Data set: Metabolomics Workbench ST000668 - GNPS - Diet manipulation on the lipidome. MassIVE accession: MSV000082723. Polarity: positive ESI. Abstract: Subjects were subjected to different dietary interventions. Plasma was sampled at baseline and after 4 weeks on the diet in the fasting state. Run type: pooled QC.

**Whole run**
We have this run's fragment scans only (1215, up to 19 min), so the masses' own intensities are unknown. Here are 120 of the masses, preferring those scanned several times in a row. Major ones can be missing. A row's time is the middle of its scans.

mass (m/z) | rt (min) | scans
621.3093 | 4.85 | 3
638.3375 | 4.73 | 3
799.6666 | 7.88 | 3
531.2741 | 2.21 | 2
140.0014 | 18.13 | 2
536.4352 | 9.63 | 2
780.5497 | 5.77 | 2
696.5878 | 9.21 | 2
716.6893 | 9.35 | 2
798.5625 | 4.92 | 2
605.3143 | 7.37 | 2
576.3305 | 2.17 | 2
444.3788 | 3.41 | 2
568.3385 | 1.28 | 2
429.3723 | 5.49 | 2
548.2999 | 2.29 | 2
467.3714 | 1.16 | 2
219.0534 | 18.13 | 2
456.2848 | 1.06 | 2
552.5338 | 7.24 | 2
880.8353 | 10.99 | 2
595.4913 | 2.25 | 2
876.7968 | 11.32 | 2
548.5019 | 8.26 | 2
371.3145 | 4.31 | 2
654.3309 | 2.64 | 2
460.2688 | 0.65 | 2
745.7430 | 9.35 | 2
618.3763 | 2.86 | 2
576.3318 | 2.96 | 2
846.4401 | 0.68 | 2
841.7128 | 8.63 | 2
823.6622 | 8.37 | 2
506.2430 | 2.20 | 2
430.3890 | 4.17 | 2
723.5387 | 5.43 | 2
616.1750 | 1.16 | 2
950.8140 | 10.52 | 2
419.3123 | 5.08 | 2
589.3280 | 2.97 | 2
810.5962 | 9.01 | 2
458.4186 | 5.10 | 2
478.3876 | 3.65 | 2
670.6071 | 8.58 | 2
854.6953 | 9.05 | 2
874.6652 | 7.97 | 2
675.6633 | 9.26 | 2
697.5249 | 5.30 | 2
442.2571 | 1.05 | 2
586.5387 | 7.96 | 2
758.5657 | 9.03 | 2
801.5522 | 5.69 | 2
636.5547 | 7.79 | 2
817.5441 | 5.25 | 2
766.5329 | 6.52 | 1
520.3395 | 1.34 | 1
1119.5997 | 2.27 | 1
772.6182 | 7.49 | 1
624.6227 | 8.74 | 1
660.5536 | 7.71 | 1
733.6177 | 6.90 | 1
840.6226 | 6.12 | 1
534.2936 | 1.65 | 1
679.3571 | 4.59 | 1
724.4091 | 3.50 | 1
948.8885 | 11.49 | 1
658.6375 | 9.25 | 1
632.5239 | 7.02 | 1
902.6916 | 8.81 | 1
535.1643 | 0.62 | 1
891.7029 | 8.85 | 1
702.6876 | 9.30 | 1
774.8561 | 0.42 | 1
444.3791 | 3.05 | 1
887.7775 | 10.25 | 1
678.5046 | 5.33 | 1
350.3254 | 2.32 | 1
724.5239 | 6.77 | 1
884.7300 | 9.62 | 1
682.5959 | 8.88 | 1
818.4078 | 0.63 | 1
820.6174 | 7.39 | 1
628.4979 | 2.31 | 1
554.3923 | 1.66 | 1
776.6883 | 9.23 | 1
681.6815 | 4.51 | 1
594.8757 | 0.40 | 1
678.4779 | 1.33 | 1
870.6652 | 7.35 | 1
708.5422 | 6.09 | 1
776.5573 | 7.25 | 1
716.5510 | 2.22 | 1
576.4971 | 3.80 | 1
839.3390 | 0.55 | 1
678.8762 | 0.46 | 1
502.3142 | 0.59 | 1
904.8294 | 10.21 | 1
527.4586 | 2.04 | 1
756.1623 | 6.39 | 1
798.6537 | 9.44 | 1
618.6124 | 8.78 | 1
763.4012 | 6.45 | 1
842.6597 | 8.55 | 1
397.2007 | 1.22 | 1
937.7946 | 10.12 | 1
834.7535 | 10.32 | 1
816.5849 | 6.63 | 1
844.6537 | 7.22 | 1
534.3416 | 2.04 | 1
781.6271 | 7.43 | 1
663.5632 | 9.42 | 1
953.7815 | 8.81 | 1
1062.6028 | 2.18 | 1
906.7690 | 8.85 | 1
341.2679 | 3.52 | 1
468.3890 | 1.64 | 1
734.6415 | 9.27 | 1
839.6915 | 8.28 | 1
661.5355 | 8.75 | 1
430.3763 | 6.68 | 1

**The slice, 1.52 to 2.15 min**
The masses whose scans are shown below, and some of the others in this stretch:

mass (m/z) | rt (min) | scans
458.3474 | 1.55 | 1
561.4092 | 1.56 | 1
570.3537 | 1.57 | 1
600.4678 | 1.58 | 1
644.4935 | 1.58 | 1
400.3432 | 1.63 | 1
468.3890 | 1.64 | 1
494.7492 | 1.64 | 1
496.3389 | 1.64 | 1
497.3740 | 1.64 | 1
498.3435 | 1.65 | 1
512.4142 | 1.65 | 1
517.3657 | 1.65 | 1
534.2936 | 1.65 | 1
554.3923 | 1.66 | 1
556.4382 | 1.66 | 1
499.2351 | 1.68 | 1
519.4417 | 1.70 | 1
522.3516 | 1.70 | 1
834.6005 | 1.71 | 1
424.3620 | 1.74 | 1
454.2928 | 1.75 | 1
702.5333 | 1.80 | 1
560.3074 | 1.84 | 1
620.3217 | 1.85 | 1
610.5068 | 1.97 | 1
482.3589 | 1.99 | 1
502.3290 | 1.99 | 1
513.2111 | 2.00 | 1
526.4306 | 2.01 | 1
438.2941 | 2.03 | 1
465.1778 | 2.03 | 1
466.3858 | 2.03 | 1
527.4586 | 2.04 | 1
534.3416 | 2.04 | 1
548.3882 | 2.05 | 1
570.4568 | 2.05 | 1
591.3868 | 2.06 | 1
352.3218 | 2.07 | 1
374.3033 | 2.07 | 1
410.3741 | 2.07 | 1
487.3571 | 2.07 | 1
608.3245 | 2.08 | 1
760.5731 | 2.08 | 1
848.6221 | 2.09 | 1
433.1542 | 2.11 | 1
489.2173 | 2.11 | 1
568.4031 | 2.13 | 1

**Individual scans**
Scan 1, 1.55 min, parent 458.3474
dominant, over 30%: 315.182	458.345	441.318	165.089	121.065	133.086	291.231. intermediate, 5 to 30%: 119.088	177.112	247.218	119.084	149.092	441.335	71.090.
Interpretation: Unknown.

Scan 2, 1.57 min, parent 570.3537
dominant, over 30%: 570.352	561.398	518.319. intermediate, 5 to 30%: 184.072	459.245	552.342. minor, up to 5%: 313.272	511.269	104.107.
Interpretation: LPC 22:5, C30H52NO7P, [M+H]+; lysophosphatidylcholine by its class-specific fragments.
Fragment ions: 570.352 precursor; 552.342 C30H51NO6P+; 518.319 C26H49NO7P+; 313.272 C19H37O3+; 184.072 C5H15NO4P+

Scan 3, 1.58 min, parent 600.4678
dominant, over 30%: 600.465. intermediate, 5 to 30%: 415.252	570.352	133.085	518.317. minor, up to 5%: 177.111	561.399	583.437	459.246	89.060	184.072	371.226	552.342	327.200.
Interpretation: [M+NH4]+ of C30H62O10; a weak lead is Polidocanol, CCCCCCCCCCCCOCCOCCOCCOCCOCCOCCOCCOCCOCCO or something close to it.
Fragment ions: 600.465 precursor; 583.437 C30H63O10+; 415.252 C18H39O10+; 371.226 C16H35O9+; 327.200 C14H31O8+; 177.111 C8H17O4+; 133.085 C6H13O3+; 89.060 C4H9O2+

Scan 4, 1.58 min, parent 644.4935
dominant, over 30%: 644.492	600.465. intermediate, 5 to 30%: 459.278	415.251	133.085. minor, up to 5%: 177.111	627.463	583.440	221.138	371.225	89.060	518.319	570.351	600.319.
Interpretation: C32H70NO11+; most likely C32H66O11 as [M+NH4]+. No structure assigned.
Possible structures for C32H66O11 [M+NH4]+ (probability): CCCCCCCCCCCCOCCOCCOCCOCCOCCOCCOCCOCCOCCOCCO, p=49%; other, p=51%
Fragment ions: 644.492 precursor; 627.463 C32H67O11+; 459.278 C20H43O11+; 415.251 C18H39O10+; 177.111 C8H17O4+; 133.085 C6H13O3+

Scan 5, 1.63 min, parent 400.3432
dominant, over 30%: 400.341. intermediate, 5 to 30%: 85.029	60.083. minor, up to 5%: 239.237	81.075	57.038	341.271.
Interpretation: Best ion formula, uncertain: C23H46NO4+. Class: Fatty Acyls. A better scan would help confirm this.
Fragment ions: 400.341 precursor; 341.271 C20H37O4+; 239.237 C16H31O+; 85.029 C4H5O2+

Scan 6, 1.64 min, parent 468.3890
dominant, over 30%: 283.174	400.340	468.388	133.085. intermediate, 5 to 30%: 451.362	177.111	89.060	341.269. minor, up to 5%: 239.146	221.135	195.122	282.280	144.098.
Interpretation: Ion formula C24H54NO7+; adduct and structure open. Class: Organooxygen compounds.
Fragment ions: 468.388 precursor; 451.362 C24H51O7+; 400.340 C23H46NO4+; 283.174 C12H27O7+

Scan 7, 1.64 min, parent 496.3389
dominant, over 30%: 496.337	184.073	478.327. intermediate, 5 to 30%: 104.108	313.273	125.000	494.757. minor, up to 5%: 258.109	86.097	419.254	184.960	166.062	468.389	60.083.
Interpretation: Fragments are those of a lysophosphatidylcholine. Mass fits LPC 16:0, C24H50NO7P, as [M+H]+.
Fragment ions: 496.337 precursor; 478.327 C24H49NO6P+; 419.254 C21H40O6P+; 313.273 C19H37O3+; 258.109 C8H21NO6P+; 184.073 C5H15NO4P+; 125.000 C2H6O4P+; 104.108 C5H14NO+; 86.097 C5H12N+

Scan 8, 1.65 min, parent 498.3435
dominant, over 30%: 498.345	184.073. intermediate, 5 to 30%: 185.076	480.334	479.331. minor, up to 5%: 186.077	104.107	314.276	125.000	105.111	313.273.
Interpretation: Best ion formula, uncertain: C24H51NO7P+. What was isolated is the M+2 isotope of that ion.

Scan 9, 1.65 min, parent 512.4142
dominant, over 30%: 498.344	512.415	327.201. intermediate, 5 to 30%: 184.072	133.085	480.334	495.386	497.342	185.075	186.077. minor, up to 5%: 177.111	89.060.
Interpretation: C26H58NO8+; most likely C26H54O8 as [M+NH4]+. No structure assigned.

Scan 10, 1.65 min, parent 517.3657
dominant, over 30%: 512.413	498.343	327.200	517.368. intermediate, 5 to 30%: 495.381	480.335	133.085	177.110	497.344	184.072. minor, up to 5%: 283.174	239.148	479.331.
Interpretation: Elutes with scan 9, and together they fit one molecule, C26H54O8, as [M+NH4]+ there and [M+Na]+ here. The ion is then C26H54NaO8+.

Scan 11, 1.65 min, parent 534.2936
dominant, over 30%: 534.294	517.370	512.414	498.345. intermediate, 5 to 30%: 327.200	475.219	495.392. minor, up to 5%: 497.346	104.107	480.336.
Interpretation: Appears at about the same time as scan 7, and the two masses fit one molecule, C24H50NO7P, as [M+H]+ there and [M+K]+ here. That would make the ion C24H50KNO7P+.

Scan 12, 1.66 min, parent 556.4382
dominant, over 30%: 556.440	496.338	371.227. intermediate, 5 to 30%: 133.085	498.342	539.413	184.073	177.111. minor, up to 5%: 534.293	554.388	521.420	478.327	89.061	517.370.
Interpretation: Ion formula C28H62NO9+; adduct and structure open.

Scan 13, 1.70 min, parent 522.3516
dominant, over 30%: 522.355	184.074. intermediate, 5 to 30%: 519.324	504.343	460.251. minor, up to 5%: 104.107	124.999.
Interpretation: Lipid: LPC 18:1 (C26H52NO7P, [M+H]+).
Fragment ions: 522.355 precursor; 504.343 C26H51NO6P+; 184.074 C5H15NO4P+

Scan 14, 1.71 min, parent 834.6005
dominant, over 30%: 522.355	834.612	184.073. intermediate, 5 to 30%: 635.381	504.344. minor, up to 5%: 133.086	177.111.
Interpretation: C48H85NO8P+; most likely C48H84NO8P as [M+H]+. No structure assigned.
Fragment ions: 522.355 C26H53NO7P+; 504.344 C26H51NO6P+; 184.073 C5H15NO4P+

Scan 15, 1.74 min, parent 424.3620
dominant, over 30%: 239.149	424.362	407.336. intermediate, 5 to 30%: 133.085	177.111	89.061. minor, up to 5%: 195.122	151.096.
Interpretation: [M+NH4]+ of C22H46O6; probably Laureth-5, CCCCCCCCCCCCOCCOCCOCCOCCOCCO or a near isomer. Class: Organooxygen compounds.
Fragment ions: 424.362 precursor; 407.336 C22H47O6+; 239.149 C10H23O6+

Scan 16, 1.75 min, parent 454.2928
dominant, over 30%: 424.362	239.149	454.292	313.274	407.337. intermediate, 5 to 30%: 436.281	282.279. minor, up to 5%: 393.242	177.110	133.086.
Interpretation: LPE 16:0, C21H44NO7P, [M+H]+; lysophosphatidylethanolamine by its class-specific fragments.
Fragment ions: 454.292 precursor; 436.281 C21H43NO6P+; 393.242 C19H38O6P+; 313.274 C19H37O3+; 282.279 C18H36NO+

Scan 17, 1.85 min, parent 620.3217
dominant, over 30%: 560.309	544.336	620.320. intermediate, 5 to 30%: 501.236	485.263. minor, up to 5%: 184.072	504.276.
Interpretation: Candidate ion formulas, none certain: C29H50NO13+, score 0.09.

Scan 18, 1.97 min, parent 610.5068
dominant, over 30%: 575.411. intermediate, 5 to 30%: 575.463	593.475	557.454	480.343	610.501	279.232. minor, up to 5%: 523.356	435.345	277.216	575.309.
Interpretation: Best ion formula, uncertain: C36H68NO6+. A better scan would help confirm this. Some main peaks are unassigned, so the spectrum may be mixed.

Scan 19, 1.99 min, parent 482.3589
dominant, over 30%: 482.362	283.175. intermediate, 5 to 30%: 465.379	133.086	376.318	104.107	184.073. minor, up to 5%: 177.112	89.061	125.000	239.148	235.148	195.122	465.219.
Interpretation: Best ion formula, uncertain: C24H53NO6P+.

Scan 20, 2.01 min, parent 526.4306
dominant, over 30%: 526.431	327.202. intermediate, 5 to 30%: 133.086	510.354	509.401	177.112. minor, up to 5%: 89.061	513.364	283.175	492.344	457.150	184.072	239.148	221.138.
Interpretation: C27H60NO8+; most likely C27H56O8 as [M+NH4]+. No structure assigned. Class: Organooxygen compounds.
Fragment ions: 526.431 precursor; 509.401 C27H57O8+; 327.202 C14H31O8+

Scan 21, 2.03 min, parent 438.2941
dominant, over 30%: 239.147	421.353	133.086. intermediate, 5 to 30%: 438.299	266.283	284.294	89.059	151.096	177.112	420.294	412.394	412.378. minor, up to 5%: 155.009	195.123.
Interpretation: Best ion formula, uncertain: C21H45NO6P+.

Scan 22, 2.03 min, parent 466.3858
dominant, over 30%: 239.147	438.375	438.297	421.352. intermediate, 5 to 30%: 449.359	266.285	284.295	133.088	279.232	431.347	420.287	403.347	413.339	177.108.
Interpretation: Precursor loses NH3 to 449.359, H2O + NH3 to 431.347.

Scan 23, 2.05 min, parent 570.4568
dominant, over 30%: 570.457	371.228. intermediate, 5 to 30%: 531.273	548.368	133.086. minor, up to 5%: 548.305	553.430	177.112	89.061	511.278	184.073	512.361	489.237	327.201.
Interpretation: C29H64NO9+; most likely C29H60O9 as [M+NH4]+. No structure assigned.
Possible structures for C29H60O9 [M+NH4]+ (probability): CCCCCCCCCCCC(C)OCCOCCOCCOCCOCCOCCOCCOCCO, p=28%; CCCCCCCCCCCCCOCCOCCOCCOCCOCCOCCOCCOCCO, p=8%; CC(C)CCCCCCCCCCOCCOCCOCCOCCOCCOCCOCCOCCO, p=5%; other, p=59%
Fragment ions: 570.457 precursor; 553.430 C29H61O9+; 371.228 C16H35O9+; 327.201 C14H31O8+; 177.112 C8H17O4+; 133.086 C6H13O3+; 89.061 C4H9O2+

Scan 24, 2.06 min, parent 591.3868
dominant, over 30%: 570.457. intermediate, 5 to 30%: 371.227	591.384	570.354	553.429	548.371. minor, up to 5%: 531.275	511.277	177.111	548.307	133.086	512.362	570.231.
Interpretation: Comes out with scan 23, and the two masses fit one molecule, C29H60O9, as [M+NH4]+ there and [M+K]+ here. That would make the ion C29H60KO9+.

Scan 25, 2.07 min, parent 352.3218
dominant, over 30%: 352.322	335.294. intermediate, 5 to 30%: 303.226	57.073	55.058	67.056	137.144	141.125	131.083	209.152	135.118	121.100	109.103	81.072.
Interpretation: Ion formula C22H42NO2+; adduct and structure open. A better scan would help confirm this.

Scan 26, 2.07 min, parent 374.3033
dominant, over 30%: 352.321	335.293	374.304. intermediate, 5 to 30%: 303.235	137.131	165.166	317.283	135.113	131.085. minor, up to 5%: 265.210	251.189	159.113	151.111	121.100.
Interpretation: Ion formula C22H41NNaO2+; adduct and structure open. Another ion of the same compound would help confirm this. Some main peaks are unassigned, so the spectrum may be mixed.

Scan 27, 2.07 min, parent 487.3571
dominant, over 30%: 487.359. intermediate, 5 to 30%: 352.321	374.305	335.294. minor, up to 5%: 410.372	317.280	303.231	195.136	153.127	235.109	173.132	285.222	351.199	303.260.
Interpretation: Ion formula C25H52NaO7+; adduct and structure open. Another ion of the same compound would help confirm this.

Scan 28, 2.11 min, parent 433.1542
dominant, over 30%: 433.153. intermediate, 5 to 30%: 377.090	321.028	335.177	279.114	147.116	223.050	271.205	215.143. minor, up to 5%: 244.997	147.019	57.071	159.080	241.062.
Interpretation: Precursor loses C4H8 to 377.090, H3PO4 to 335.177. Fragments with one fitting formula: 57.071 C4H9+.

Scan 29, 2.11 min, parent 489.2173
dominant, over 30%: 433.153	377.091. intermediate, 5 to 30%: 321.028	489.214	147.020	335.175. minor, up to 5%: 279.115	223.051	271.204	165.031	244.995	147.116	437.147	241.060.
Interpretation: Best ion formula, uncertain: C23H39O7P2+. Another ion of the same compound would help confirm this.
Fragment ions: 489.214 precursor; 433.153 C19H31O7P2+; 377.091 C15H23O7P2+; 321.028 C11H15O7P2+; 279.115 C15H20O3P+; 271.204 C19H27O+; 147.020 C5H8O3P+

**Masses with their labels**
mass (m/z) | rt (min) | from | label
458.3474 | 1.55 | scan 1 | not assigned
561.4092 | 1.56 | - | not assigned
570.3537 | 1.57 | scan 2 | LPC 22:5, C30H52NO7P [M+H]+
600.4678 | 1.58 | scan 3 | tentatively Polidocanol or an isomer, C30H62O10 [M+NH4]+, usually a lab contaminant
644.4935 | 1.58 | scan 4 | probably C32H66O11 [M+NH4]+, in a PEG-type series, so probably a contaminant
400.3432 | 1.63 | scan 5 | tentatively C23H46NO4+
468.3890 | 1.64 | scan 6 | C24H54NO7+, in a PEG-type series, so probably a contaminant
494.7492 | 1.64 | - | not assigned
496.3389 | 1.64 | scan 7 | LPC 16:0, C24H50NO7P [M+H]+
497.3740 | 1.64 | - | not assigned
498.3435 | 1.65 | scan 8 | perhaps an isotope peak of C24H51NO7P+
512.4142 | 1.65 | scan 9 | probably C26H54O8 [M+NH4]+, in a PEG-type series, so probably a contaminant
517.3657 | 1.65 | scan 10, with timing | probably [M+Na]+ of the molecule that gives 512.4142 (C26H54O8), in a PEG-type series, so probably a contaminant
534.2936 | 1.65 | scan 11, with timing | probably [M+K]+ of the molecule that gives 496.3389 (LPC 16:0)
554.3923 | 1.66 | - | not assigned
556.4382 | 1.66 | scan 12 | probably C28H62NO9+, in a PEG-type series, so probably a contaminant
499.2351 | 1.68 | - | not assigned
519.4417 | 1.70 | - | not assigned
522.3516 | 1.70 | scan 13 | LPC 18:1, C26H52NO7P [M+H]+
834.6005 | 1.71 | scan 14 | probably C48H84NO8P [M+H]+
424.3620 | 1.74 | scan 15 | likely Laureth-5 or an isomer, C22H46O6 [M+NH4]+, usually a lab contaminant
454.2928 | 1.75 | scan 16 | LPE 16:0, C21H44NO7P [M+H]+
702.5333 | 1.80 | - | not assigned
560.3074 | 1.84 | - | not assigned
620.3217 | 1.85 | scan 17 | not assigned
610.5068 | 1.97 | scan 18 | tentatively C36H68NO6+ (the spectrum may be mixed)
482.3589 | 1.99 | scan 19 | tentatively C24H53NO6P+
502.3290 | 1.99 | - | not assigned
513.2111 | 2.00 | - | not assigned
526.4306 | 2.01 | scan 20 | probably C27H56O8 [M+NH4]+, in a PEG-type series, so probably a contaminant
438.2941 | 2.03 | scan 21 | tentatively C21H45NO6P+
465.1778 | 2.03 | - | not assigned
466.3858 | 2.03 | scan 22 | not assigned
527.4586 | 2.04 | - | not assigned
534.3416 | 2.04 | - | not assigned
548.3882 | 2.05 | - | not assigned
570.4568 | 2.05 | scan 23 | probably C29H60O9 [M+NH4]+, in a PEG-type series, so probably a contaminant
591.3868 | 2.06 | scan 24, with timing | probably [M+K]+ of the molecule that gives 570.4568 (C29H60O9), in a PEG-type series, so probably a contaminant
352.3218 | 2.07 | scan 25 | probably C22H42NO2+
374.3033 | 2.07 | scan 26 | probably C22H41NNaO2+ (the spectrum may be mixed)
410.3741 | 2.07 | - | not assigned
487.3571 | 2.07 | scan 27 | probably C25H52NaO7+
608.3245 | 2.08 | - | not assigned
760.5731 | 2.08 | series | likely an ethoxylated polymer, one of a series 44.026 Da apart in neutral mass
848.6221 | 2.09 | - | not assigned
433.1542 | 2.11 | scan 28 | not assigned
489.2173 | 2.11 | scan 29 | tentatively C23H39O7P2+
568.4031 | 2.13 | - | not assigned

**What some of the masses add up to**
- At 1.64 min, 2 masses probably come from one molecule, LPC 16:0 (C24H50NO7P): 496.3389 [M+H]+ and 534.2936 [M+K]+.
- At 1.65 min, 2 masses probably come from one molecule, C26H54O8, in a PEG-type series, so probably a contaminant: 512.4142 [M+NH4]+ and 517.3657 [M+Na]+.
- At 2.05 min, 2 masses probably come from one molecule, C29H60O9, in a PEG-type series, so probably a contaminant: 570.4568 [M+NH4]+ and 591.3868 [M+K]+.